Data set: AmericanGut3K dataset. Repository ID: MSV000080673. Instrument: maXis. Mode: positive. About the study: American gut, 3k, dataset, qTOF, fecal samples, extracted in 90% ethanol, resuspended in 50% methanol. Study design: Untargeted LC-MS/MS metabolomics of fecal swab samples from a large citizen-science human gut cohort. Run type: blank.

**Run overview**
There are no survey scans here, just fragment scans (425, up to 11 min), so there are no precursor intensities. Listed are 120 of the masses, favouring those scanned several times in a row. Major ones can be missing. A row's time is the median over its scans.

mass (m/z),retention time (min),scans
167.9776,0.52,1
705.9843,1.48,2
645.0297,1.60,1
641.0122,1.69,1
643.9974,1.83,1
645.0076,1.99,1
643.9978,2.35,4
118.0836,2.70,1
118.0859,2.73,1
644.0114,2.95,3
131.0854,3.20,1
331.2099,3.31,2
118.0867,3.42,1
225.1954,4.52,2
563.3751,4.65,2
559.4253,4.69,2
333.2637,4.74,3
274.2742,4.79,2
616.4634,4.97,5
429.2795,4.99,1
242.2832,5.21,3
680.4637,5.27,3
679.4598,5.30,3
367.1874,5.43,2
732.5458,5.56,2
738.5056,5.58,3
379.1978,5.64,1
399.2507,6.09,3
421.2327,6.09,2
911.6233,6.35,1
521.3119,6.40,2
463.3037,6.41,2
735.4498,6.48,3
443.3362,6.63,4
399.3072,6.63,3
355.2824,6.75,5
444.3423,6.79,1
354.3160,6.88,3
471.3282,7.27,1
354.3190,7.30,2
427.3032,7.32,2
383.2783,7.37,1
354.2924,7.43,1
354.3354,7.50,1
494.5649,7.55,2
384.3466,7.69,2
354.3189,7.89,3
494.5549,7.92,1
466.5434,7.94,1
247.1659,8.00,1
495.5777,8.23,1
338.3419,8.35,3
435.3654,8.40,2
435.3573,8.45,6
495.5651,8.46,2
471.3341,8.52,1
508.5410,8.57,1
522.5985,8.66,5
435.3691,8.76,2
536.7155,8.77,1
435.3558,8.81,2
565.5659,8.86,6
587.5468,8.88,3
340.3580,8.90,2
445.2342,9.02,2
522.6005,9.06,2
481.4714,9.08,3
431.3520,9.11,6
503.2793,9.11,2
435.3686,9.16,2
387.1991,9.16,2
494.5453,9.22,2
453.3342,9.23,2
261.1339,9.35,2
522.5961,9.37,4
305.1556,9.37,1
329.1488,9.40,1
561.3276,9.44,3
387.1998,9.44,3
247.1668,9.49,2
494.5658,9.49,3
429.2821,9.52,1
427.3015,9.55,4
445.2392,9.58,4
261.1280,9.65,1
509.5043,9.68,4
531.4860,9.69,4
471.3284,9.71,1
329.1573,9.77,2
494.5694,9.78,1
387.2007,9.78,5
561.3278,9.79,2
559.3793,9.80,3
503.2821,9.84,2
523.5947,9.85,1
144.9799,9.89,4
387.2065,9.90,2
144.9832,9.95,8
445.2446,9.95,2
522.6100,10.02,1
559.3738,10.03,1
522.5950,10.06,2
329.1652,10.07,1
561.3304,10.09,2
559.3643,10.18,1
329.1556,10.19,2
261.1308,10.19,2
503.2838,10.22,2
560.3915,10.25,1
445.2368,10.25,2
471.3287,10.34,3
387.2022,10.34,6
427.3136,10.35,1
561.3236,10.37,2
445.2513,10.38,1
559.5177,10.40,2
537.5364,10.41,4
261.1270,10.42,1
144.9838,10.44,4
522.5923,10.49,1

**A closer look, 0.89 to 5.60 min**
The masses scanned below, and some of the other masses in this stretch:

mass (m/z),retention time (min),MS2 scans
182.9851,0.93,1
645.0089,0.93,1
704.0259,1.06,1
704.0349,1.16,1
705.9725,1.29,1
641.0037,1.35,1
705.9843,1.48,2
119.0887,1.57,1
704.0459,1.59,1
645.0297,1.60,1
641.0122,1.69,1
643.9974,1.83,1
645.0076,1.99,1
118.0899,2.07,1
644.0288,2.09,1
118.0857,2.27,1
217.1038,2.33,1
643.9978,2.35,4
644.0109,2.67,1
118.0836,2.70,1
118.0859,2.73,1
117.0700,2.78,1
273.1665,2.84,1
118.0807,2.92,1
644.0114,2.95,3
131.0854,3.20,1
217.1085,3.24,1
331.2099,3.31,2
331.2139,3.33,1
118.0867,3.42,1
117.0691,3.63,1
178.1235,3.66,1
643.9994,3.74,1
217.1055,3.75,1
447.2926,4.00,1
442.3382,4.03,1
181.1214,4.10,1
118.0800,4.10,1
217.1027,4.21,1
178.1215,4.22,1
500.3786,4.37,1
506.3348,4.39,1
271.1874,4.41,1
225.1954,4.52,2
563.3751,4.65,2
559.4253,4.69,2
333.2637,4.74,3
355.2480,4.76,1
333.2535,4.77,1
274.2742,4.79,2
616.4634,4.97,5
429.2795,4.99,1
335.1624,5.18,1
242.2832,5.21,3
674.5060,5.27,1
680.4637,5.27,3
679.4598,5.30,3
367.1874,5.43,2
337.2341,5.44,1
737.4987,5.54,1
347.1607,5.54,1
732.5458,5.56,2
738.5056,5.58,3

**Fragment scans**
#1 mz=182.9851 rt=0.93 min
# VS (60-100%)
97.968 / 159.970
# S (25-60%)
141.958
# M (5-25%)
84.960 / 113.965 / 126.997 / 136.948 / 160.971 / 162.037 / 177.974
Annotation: Likely inorganic or metal-containing ion.

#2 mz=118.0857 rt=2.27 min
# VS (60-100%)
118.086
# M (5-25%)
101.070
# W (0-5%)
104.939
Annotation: Tentative composition C5H12NO2+. This scan alone may not settle the call.

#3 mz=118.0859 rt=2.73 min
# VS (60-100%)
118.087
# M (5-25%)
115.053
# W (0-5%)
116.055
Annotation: Tentative composition C5H12NO2+. This scan alone may not settle the call.

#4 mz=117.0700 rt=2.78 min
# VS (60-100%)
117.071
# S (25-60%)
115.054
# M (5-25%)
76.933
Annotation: Ion formula C9H9+; adduct and structure open. This scan alone may not settle the call.

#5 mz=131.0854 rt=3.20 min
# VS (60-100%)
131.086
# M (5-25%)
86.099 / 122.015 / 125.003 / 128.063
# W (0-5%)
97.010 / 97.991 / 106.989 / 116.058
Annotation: Ion formula C10H11+; adduct and structure open. This scan alone may not settle the call.

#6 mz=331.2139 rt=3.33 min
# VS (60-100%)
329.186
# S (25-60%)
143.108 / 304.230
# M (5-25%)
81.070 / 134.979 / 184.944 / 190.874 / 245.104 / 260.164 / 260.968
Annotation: Small ions: 81.070 C6H9+.

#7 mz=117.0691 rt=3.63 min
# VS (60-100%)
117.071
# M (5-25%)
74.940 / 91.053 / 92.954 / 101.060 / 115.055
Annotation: Ion formula C9H9+; adduct and structure open. This scan alone may not settle the call.

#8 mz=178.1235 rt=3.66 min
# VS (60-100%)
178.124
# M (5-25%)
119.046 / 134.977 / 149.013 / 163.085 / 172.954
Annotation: Ion formula C11H16NO+; adduct and structure open. This scan alone may not settle the call.

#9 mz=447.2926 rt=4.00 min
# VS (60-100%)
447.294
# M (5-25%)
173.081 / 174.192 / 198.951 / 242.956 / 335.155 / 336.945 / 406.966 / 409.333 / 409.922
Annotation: Tentative composition C21H44NaO8+. Another ion of the same compound would help confirm this.

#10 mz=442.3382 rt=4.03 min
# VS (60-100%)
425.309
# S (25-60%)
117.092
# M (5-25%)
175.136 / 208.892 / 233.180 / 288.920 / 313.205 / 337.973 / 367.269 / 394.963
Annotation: Tentative composition C21H48NO8+.
Assigned peaks: 175.136 C12H17N+•; 367.269 C18H39O7+ loss of C3H9NO; 425.309 C21H45O8+ loss of NH3

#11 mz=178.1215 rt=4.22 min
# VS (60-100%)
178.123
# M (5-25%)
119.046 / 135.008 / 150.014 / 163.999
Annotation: Ion formula C11H16NO+; adduct and structure open. This scan alone may not settle the call.

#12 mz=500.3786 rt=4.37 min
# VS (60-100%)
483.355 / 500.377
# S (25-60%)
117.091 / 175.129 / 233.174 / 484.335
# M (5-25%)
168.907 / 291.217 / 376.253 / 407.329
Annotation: Tentative composition C24H54NO9+.

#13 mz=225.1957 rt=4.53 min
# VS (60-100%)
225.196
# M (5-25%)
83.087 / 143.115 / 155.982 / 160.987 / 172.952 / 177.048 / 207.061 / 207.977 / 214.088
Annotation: Tentative composition C13H25N2O+.

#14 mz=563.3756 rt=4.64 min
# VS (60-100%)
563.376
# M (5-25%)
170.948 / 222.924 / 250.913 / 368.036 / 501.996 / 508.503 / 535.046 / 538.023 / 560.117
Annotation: Tentative composition C27H56NaO10+. Another ion of the same compound would help confirm this.

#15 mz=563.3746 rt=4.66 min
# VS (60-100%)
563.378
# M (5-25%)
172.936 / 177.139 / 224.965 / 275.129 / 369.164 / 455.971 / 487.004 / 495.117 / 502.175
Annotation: Tentative composition C27H56NaO10+. Another ion of the same compound would help confirm this.

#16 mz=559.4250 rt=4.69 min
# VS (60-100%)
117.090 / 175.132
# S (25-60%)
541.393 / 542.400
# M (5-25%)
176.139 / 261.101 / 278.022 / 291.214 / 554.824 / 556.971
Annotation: Losses from the precursor: NH3 to 542.400. Formula candidates: C29H59N4O4S+, score 0.11.

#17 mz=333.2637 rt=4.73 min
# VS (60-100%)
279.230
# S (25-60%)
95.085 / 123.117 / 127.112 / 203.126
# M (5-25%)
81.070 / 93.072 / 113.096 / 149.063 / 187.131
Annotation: Ion C18H37O5+, likely [M+H]+ of C18H36O5; structure open.
Ranked candidates for C18H36O5 [M+H]+: 0.12 Isophloionolic acid, O=C(O)CCCCCCCC(O)C(O)CCCCCCCCO; 0.04 11,12,13-trihydroxyoctadecanoic acid, CCCCCC(O)C(O)C(O)CCCCCCCCCC(=O)O; 0.04 9,10,16-trihydroxyoctadecanoic acid, CCC(O)CCCCCC(O)C(O)CCCCCCCC(=O)O; 0.03 8,10,14-trihydroxyoctadecanoic acid, CCCCC(O)CCCC(O)CC(O)CCCCCCC(=O)O; 0.03 10,13,16-trihydroxyoctadecanoic acid, CCC(O)CCC(O)CCC(O)CCCCCCCCC(=O)O; 0.74 none of these
Assigned peaks: 81.070 C6H9+; 95.085 C7H11+; 113.096 C7H13O+; 123.117 C9H15+; 127.112 C8H15O+; 279.230 C18H31O2+ loss of 3 H2O

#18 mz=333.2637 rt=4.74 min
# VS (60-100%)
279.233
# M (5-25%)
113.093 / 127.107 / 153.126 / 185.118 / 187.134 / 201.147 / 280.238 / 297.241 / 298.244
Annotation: Ion C18H37O5+, likely [M+H]+ of C18H36O5; structure open.
Ranked candidates for C18H36O5 [M+H]+: 0.14 Isophloionolic acid, O=C(O)CCCCCCCC(O)C(O)CCCCCCCCO; 0.05 9,10,12-trihydroxyoctadecanoic acid, CCCCCCC(O)CC(O)C(O)CCCCCCCC(=O)O; 0.04 9,10,13-trihydroxystearic acid, CCCCCC(O)CCC(O)C(O)CCCCCCCC(=O)O; 0.77 none of these
Assigned peaks: 201.147 C11H21O3+; 279.233 C18H31O2+ loss of 3 H2O; 297.241 C18H33O3+ loss of 2 H2O

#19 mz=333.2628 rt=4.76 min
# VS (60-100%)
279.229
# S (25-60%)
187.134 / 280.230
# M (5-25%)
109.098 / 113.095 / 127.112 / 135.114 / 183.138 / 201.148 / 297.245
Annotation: Tentative composition C18H37O5+. This scan alone may not settle the call.

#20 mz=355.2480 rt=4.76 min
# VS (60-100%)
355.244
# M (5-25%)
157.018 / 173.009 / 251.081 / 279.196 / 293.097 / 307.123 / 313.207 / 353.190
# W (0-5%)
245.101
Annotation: Elutes with scan 17, and the two masses fit one molecule, C18H36O5, as [M+H]+ there and [M+Na]+ here. The ion is then C18H36NaO5+.

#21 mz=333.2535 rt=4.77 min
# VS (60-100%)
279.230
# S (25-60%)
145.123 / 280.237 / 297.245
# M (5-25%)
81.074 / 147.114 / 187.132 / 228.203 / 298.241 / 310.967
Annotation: Unassigned.

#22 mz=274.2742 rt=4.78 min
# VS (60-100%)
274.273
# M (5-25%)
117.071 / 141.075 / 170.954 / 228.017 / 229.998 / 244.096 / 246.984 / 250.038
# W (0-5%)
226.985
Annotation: Tentative composition C16H36NO2+.

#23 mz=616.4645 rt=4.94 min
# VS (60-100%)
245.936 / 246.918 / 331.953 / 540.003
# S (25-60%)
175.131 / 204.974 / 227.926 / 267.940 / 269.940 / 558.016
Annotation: Tentative composition C30H66NO11+. This scan alone may not settle the call. Some main peaks are unassigned, so the spectrum may be mixed.

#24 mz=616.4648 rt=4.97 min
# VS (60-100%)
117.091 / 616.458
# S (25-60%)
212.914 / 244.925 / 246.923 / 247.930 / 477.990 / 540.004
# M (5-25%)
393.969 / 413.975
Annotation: Tentative composition C30H66NO11+. This scan alone may not settle the call. Some main peaks are unassigned, so the spectrum may be mixed.

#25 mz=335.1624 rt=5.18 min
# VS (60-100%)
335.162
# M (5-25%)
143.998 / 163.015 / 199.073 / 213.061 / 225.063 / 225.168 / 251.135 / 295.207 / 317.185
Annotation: Tentative composition C20H24NaO3+. Another ion of the same compound would help confirm this.

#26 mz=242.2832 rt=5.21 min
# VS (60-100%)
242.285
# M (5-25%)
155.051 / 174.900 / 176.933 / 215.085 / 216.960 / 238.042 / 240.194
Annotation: Tentative composition C16H36N+.

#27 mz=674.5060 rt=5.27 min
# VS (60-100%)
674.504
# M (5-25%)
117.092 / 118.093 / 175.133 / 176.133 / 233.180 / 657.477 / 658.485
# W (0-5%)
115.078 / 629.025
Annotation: Ion formula C33H72NO12+; adduct and structure open. This scan alone may not settle the call.

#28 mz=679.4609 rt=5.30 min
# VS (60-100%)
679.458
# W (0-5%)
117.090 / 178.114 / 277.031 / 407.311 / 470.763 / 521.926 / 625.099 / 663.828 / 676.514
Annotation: Ion formula C33H68NaO12+; adduct and structure open. Another ion of the same compound would help confirm this.

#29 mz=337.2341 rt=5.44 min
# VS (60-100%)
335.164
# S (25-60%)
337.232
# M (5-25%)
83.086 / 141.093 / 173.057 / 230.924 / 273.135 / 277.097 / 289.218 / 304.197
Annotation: Ion formula C18H34NaO4+; adduct and structure open. Another ion of the same compound would help confirm this. Some main peaks are unassigned, so the spectrum may be mixed.

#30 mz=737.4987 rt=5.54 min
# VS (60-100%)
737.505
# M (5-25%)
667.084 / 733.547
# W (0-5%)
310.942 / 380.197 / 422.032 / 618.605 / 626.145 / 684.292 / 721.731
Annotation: Tentative composition C36H74NaO13+. Another ion of the same compound would help confirm this.

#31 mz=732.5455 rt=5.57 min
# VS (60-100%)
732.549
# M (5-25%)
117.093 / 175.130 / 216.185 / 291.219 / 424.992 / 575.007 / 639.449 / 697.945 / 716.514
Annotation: Tentative composition C36H78NO13+.

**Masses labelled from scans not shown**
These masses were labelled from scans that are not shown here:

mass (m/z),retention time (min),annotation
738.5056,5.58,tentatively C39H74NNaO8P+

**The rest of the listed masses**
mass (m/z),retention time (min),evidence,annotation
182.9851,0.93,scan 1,probably an inorganic or metal-containing ion
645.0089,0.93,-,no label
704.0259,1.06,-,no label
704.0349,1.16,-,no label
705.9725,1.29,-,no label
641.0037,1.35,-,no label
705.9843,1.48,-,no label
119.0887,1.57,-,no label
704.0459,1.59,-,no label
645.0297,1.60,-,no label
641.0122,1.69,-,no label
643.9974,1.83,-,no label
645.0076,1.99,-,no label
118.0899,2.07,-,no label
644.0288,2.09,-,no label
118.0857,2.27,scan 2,tentatively C5H12NO2+
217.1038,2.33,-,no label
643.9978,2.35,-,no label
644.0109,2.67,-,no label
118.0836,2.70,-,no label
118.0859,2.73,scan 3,tentatively C5H12NO2+
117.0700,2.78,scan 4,probably C9H9+
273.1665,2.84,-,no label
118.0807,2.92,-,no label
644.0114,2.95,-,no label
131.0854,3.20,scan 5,probably C10H11+
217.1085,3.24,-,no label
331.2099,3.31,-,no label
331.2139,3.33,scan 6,no label
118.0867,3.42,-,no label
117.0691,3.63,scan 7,probably C9H9+
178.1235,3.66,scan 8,probably C11H16NO+
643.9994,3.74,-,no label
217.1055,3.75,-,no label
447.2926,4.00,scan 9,tentatively C21H44NaO8+
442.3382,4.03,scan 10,tentatively C21H48NO8+
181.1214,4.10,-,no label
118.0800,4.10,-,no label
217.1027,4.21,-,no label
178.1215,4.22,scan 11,probably C11H16NO+
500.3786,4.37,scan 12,tentatively C24H54NO9+
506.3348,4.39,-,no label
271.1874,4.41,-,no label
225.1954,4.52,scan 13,tentatively C13H25N2O+
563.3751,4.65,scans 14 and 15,tentatively C27H56NaO10+
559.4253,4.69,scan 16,no label
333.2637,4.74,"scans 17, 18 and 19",probably C18H36O5 [M+H]+
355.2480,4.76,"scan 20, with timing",probably [M+Na]+ of the molecule that gives 333.2637 (C18H36O5)
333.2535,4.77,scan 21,no label
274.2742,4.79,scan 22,tentatively C16H36NO2+
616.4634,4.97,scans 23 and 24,tentatively C30H66NO11+ (the spectrum may be mixed)
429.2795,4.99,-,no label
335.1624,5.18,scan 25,tentatively C20H24NaO3+
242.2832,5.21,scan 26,tentatively C16H36N+
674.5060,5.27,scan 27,probably C33H72NO12+
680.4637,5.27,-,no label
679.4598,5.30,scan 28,probably C33H68NaO12+
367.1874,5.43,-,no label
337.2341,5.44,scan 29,probably C18H34NaO4+ (the spectrum may be mixed)
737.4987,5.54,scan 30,tentatively C36H74NaO13+
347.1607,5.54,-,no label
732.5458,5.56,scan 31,tentatively C36H78NO13+

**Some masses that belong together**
- At 4.74 min, 2 masses probably come from one molecule, C18H36O5: 333.2637 [M+H]+ and 355.2480 [M+Na]+.